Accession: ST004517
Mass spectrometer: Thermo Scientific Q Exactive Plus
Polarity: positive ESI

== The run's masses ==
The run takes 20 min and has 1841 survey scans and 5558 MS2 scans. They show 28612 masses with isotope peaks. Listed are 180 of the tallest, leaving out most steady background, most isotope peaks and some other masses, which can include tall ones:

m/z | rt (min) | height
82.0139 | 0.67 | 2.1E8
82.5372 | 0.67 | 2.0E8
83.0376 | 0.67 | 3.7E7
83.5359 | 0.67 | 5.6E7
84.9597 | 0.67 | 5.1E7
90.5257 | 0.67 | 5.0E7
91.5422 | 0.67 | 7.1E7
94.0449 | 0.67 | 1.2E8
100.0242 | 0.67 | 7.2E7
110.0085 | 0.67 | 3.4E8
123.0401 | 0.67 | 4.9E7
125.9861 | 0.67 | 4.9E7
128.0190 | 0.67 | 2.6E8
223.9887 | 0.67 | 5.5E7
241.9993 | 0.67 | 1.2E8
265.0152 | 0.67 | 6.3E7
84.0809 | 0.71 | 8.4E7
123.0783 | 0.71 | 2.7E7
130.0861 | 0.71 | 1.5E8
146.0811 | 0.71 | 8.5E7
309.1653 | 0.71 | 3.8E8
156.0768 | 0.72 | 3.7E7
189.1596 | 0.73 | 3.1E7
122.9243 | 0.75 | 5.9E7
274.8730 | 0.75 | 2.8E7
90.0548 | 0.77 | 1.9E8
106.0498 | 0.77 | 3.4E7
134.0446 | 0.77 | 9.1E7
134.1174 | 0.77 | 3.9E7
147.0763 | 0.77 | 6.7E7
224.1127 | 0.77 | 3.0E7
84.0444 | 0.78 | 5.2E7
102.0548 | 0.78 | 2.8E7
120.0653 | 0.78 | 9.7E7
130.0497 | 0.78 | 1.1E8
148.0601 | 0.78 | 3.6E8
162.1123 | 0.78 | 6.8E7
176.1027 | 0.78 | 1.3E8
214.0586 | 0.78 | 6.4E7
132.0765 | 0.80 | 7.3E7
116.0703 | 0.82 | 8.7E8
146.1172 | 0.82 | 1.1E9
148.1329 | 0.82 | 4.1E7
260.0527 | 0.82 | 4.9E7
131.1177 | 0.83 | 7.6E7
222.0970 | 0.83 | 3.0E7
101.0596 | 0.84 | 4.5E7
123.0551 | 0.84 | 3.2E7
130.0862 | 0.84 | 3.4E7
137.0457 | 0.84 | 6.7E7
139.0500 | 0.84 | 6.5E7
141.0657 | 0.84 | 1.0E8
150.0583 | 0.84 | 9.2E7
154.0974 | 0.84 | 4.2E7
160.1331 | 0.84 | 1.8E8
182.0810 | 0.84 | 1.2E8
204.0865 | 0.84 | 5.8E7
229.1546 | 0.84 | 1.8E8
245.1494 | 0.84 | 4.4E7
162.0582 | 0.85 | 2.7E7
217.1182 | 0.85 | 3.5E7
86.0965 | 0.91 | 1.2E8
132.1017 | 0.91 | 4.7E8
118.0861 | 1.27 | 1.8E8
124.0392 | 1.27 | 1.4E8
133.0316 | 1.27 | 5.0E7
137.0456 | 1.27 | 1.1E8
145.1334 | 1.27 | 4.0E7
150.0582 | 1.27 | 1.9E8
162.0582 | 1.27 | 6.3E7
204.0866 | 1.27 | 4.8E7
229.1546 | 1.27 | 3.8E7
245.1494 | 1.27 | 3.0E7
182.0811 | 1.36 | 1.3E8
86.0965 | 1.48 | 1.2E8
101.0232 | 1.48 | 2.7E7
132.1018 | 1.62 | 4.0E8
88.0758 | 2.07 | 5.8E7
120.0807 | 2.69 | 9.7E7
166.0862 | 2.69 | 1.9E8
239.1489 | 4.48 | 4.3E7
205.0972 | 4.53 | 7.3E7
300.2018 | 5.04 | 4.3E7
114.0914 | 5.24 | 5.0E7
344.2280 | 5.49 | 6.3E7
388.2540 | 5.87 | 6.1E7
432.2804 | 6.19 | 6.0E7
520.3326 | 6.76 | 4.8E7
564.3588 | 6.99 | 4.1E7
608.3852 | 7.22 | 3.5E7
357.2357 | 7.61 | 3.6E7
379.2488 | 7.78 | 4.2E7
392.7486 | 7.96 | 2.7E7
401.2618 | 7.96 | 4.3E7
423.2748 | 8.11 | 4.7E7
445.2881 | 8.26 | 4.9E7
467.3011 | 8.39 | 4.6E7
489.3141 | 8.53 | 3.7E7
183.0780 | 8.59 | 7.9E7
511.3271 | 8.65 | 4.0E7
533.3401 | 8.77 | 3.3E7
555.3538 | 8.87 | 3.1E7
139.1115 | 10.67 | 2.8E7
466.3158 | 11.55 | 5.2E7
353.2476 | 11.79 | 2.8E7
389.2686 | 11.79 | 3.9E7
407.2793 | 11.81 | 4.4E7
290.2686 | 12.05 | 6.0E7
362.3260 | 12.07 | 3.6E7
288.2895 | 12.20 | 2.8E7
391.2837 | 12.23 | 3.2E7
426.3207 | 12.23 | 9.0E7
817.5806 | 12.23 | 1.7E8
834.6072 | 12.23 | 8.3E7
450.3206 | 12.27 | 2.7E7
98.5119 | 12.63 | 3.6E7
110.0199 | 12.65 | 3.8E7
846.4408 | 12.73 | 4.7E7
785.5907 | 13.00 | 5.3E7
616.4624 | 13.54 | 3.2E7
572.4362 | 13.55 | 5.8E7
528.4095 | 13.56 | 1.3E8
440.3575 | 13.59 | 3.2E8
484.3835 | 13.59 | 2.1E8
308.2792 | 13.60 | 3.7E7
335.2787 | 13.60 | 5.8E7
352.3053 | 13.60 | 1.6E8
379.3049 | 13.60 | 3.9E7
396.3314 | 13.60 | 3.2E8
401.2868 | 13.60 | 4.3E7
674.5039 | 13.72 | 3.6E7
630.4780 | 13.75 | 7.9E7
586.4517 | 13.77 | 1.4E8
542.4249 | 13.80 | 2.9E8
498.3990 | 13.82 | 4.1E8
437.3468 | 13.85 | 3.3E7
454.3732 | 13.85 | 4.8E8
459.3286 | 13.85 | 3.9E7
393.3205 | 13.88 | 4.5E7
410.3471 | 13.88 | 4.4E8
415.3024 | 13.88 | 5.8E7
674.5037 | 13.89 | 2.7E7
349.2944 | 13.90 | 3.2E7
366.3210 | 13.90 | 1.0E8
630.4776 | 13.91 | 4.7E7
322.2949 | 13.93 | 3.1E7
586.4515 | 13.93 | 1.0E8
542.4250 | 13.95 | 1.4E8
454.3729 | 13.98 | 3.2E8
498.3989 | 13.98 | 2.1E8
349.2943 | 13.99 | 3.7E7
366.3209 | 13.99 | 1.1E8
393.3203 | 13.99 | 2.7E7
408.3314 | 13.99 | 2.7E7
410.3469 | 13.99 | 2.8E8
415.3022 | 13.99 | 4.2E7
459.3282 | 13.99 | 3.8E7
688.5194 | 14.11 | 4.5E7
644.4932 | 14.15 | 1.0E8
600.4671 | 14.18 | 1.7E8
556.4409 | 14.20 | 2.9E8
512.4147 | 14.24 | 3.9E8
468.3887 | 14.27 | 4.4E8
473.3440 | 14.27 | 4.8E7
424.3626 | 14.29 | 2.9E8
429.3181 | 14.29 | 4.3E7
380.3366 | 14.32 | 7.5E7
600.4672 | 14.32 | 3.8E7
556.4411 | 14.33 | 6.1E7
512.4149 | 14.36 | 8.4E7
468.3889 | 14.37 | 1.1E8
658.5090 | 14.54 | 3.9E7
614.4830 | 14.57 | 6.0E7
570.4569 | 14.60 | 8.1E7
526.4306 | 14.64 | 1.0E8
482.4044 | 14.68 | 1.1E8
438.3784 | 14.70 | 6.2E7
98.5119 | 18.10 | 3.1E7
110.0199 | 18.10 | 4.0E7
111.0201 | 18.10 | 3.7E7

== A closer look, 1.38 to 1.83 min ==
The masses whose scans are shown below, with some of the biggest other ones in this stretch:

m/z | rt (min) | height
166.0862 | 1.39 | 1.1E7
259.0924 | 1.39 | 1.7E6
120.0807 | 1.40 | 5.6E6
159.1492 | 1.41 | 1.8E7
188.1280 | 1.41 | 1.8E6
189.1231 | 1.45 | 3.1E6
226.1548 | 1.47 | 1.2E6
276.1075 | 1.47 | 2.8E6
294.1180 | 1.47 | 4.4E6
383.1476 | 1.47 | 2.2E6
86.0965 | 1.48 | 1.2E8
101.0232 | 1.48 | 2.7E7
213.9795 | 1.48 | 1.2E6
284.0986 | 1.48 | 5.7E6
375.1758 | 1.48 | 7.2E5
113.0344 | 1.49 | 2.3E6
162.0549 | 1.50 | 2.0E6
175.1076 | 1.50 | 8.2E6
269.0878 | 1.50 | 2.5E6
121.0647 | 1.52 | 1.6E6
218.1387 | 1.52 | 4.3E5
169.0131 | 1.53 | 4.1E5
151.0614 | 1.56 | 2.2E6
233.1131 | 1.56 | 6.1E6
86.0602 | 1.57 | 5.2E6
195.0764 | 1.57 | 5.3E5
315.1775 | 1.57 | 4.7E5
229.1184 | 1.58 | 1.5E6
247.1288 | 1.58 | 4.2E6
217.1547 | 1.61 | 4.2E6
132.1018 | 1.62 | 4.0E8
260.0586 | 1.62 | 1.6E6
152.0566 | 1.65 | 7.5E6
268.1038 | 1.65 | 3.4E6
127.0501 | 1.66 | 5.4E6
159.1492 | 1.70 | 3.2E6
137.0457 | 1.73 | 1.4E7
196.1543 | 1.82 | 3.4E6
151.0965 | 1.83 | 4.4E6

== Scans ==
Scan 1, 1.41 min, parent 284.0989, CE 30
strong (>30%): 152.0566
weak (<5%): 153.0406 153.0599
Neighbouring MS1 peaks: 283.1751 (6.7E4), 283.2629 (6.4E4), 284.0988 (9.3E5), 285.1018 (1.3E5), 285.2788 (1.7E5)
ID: Composition C10H14N5O5+; not identified further. Estimated probability 0.92.
Chance of each structure for C10H13N5O5 [M+H]+: Guanosine, Nc1nc2c(ncn2C2OC(CO)C(O)C2O)c(=O)[nH]1 0.34; Crotonoside, Nc1nc(O)nc2c1ncn2C1OC(CO)C(O)C1O 0.04; none of these 0.62

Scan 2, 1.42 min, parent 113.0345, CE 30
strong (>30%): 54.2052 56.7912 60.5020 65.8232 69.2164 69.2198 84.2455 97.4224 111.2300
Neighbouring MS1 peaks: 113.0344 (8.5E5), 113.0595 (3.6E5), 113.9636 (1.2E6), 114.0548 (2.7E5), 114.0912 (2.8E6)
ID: Composition C4H5N2O2+; not identified further. A better scan would help confirm this. Much of the strong signal is not assigned to this ion.

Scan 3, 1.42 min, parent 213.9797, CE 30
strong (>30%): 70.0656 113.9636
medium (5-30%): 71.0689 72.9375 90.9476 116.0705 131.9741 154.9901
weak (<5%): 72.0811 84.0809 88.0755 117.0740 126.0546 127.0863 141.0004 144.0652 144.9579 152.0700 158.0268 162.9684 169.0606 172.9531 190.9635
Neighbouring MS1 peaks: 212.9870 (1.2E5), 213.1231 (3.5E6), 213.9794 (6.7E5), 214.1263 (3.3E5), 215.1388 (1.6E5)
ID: Reads as inorganic or metal-containing ion. Estimated probability 0.80.

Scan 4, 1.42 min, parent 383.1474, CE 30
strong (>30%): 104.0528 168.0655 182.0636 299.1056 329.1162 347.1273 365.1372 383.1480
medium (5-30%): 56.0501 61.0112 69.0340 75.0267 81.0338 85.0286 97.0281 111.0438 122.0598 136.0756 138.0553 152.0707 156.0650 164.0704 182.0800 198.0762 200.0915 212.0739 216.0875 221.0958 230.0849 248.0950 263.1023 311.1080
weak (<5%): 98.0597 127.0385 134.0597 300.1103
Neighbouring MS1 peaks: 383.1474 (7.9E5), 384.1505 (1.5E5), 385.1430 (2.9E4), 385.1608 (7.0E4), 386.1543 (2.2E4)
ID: C14H27N2O8S+; most likely C14H26N2O8S as [M+H]+. No structure assigned. Estimated probability 0.95. Class: Carboxylic acids and derivatives.
Chance of each structure for C14H26N2O8S [M+H]+: CSCCC(NCC(=O)C(O)C(O)C(O)CO)C(=O)NC(C)C(=O)O (in silico) 0.09; CSCCC(NC(=O)C(C)NCC(=O)C(O)C(O)C(O)CO)C(=O)O (in silico) 0.03; none of these 0.88

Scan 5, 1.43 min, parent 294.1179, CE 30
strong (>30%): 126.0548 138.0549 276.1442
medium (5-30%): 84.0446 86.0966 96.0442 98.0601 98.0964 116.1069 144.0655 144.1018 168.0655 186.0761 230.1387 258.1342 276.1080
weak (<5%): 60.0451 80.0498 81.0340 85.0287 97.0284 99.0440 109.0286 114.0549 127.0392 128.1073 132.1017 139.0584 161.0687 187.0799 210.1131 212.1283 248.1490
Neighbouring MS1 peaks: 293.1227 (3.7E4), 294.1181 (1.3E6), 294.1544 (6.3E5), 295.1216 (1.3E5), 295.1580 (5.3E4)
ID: Precursor loses H2O to 276.1080. Tentatively N-Acetylmuramic Acid, CC(=O)NC1C(O)OC(CO)C(O)C1OC(C)C(=O)O (C11H19NO8, [M+H]+). Estimated probability 0.61. Class: Organooxygen compounds.
Chance of each structure for C11H19NO8 [M+H]+: N-Acetylmuramic Acid, CC(=O)NC1C(O)OC(CO)C(O)C1OC(C)C(=O)O 0.68; none of these 0.32

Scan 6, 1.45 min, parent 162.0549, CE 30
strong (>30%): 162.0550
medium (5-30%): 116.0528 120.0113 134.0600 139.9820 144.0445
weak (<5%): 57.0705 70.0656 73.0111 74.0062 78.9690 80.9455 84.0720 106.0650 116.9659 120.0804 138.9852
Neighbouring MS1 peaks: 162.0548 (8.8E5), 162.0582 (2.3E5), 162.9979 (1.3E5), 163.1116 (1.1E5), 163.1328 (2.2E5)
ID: Precursor loses H2O to 144.0445, CO to 134.0600. Fragments: 144.0445 C9H6NO+, 134.0600 C8H8NO+, 106.0650 C7H8N+. C9H8NO2+; most likely C9H7NO2 as [M+H]+. No structure assigned.

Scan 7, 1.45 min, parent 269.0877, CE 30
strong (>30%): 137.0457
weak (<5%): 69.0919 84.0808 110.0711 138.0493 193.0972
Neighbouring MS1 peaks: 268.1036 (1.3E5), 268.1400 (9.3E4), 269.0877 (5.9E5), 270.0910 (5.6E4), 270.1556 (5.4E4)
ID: Precursor loses C5H8O4 to 137.0457. [M+H]+ of C10H12N4O5, probably Inosine, O=c1nc[nH]c2c1ncn2C1OC(CO)C(O)C1O. Estimated probability 0.89. Class: Purine nucleosides.
Chance of each structure for C10H12N4O5 [M+H]+: Inosine, O=c1nc[nH]c2c1ncn2C1OC(CO)C(O)C1O 0.89; none of these 0.11

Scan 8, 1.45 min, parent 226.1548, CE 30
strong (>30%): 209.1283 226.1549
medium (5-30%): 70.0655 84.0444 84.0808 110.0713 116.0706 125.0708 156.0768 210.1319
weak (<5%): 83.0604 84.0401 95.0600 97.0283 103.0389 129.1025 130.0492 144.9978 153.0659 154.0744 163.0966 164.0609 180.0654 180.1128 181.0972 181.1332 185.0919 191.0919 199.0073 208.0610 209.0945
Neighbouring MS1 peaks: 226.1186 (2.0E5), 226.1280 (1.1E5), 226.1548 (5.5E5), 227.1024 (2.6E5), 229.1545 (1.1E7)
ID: Fragments: 209.1283 C11H17N2O2+, 156.0768 C6H10N3O2+, 125.0708 C6H9N2O+, 110.0713 C5H8N3+, 84.0808 C5H10N+, 70.0655 C4H8N+. Composition C11H20N3O2+; not identified further. Estimated probability 0.95. Class: Carboxylic acids and derivatives.

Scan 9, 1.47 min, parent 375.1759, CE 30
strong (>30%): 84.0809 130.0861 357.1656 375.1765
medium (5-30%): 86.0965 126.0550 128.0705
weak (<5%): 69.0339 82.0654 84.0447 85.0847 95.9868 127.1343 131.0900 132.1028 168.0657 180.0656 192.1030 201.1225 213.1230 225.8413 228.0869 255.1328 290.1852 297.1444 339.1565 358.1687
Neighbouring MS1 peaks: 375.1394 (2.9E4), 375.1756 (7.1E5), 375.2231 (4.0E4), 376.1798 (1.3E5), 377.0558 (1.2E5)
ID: Ion formula probably C16H27N2O8+. Estimated probability 0.76. Class: Carboxylic acids and derivatives.

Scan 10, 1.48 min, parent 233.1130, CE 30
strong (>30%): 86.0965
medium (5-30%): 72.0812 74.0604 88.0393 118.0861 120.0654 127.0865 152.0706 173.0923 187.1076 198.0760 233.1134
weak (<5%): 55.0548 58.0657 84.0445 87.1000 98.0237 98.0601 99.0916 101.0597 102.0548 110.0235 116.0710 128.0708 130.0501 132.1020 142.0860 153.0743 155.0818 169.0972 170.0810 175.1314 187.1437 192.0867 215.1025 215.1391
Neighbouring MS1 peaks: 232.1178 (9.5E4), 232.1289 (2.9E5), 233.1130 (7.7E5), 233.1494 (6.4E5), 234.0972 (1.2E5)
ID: Fragments: 86.0965 C5H12N+, 72.0812 C4H10N+. C9H17N2O5+; most likely C9H16N2O5 as [M+H]+. No structure assigned. Estimated probability 0.99. Class: Carboxylic acids and derivatives.
Chance of each structure for C9H16N2O5 [M+H]+: Aspartyl-Valine, CC(C)C(NC(=O)C(N)CC(=O)O)C(=O)O 0.18; none of these 0.82

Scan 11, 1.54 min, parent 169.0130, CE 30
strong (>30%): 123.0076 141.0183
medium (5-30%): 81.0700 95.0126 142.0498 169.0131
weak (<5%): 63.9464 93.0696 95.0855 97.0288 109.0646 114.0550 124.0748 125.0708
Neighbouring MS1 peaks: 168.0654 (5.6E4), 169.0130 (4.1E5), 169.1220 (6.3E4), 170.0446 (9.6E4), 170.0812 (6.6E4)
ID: C7H5O5+; most likely C7H4O5 as [M+H]+. No structure assigned. Estimated probability 0.91.
Chance of each structure for C7H4O5 [M+H]+: 3-(2,5-dioxofuran-3-yl)prop-2-enoic acid, O=C(O)C=CC1=CC(=O)OC1=O 0.13; 6-hydroxy-3,4-dioxocyclohexa-1,5-diene-1-carboxylic acid, O=C(O)C1=CC(=O)C(=O)C=C1O 0.07; O=Cc1cc(C(=O)O)oc(=O)c1 (in silico) 0.05; 6-formyl-4-oxopyran-2-carboxylic acid, O=Cc1cc(=O)cc(C(=O)O)o1 0.04; O=Cc1ccc(C(=O)O)oc1=O (in silico) 0.03; none of these 0.68

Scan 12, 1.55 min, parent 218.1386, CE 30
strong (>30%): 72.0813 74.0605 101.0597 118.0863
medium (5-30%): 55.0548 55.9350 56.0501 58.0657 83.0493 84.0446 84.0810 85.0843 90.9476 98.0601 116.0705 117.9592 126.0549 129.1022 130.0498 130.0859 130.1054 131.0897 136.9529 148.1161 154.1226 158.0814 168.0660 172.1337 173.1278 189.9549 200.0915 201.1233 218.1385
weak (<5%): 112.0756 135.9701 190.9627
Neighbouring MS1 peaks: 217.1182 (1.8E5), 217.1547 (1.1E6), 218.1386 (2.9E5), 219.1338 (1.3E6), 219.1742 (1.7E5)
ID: Peaks explained: 172.1337 C9H18NO2+, 118.0863 C5H12NO2+, 101.0597 C5H9O2+, 84.0810 C5H10N+, 74.0605 C3H8NO+, 72.0813 C4H10N+. Composition C10H20NO4+; not identified further. Estimated probability 0.99. Class: Carboxylic acids and derivatives.

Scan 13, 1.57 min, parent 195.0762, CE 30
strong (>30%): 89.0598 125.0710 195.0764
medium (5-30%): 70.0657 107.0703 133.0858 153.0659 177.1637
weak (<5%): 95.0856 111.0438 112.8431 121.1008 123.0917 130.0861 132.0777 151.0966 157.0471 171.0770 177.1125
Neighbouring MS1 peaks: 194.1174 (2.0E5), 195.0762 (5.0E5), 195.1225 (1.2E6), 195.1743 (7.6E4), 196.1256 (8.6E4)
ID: Peaks explained: 153.0659 C7H9N2O2+, 125.0710 C6H9N2O+, 70.0657 C4H8N+. Composition C9H11N2O3+; not identified further. Estimated probability 1.00.

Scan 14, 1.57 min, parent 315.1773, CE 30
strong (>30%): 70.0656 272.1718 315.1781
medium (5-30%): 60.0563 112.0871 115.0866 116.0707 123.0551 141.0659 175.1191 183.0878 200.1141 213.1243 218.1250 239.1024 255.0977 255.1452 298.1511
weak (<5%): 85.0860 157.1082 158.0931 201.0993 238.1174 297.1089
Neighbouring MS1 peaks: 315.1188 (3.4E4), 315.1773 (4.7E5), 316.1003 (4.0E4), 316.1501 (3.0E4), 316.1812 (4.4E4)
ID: C12H23N6O4+; most likely C12H22N6O4 as [M+H]+. No structure assigned. Estimated probability 0.98. Class: Polypeptides.

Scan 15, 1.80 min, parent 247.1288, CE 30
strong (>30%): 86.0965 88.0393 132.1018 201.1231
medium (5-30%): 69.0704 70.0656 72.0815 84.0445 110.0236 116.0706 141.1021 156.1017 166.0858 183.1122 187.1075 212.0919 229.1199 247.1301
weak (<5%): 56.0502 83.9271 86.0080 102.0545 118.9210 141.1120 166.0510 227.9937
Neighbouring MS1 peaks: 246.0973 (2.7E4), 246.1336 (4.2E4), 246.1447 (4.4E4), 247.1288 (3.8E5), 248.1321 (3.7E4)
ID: Tentative: aspartylleucine (C10H18N2O5, [M+H]+), CC(C)CC(NC(=O)C(N)CC(=O)O)C(=O)O, or a close isomer. Belongs to Carboxylic acids and derivatives.

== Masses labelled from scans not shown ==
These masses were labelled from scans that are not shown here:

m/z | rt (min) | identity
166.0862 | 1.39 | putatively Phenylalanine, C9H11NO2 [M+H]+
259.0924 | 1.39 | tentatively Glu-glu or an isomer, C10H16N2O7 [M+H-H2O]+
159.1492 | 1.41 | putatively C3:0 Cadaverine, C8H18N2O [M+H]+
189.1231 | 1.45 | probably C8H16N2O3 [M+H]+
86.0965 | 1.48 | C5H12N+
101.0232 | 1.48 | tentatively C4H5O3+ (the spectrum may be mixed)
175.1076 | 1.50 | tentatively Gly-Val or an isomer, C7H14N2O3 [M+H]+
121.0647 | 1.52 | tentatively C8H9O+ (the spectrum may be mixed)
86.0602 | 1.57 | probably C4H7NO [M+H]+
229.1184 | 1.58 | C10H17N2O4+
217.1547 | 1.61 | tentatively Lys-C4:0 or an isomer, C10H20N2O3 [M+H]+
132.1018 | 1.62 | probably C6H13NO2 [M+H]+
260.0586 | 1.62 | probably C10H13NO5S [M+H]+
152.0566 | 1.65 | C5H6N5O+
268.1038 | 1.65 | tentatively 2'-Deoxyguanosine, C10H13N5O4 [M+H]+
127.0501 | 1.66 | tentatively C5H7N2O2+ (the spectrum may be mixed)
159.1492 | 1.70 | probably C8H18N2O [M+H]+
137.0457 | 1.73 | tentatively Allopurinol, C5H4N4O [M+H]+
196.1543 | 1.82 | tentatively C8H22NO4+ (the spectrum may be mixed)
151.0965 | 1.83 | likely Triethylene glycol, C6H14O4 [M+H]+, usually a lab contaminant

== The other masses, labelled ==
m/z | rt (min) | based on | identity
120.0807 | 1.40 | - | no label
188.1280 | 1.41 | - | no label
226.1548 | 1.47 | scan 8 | C11H20N3O2+
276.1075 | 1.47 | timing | probably [M+H-H2O]+ of the molecule that gives 294.1180 (tentatively N-Acetylmuramic Acid)
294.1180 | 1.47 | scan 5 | tentatively N-Acetylmuramic Acid, C11H19NO8 [M+H]+
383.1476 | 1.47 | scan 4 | probably C14H26N2O8S [M+H]+
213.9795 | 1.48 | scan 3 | probably an inorganic or metal-containing ion
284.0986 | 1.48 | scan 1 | C10H14N5O5+
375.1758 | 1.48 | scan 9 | tentatively C16H27N2O8+
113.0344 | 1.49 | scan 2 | probably C4H5N2O2+ (the spectrum may be mixed)
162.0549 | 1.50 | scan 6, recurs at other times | probably C9H7NO2 [M+H]+ (perhaps background, or a peak's tail)
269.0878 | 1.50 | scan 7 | likely Inosine, C10H12N4O5 [M+H]+
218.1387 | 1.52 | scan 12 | C10H20NO4+
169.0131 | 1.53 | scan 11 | probably C7H4O5 [M+H]+
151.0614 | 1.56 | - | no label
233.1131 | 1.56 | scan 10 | probably C9H16N2O5 [M+H]+
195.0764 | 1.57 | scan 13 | C9H11N2O3+
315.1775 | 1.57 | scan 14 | probably C12H22N6O4 [M+H]+
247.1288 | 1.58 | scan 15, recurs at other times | tentatively aspartylleucine or an isomer, C10H18N2O5 [M+H]+ (perhaps background, or a peak's tail)

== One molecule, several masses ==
- At 1.47 min, 2 masses probably come from one molecule, tentatively N-Acetylmuramic Acid (C11H19NO8): 294.1180 [M+H]+ and 276.1075 [M+H-H2O]+.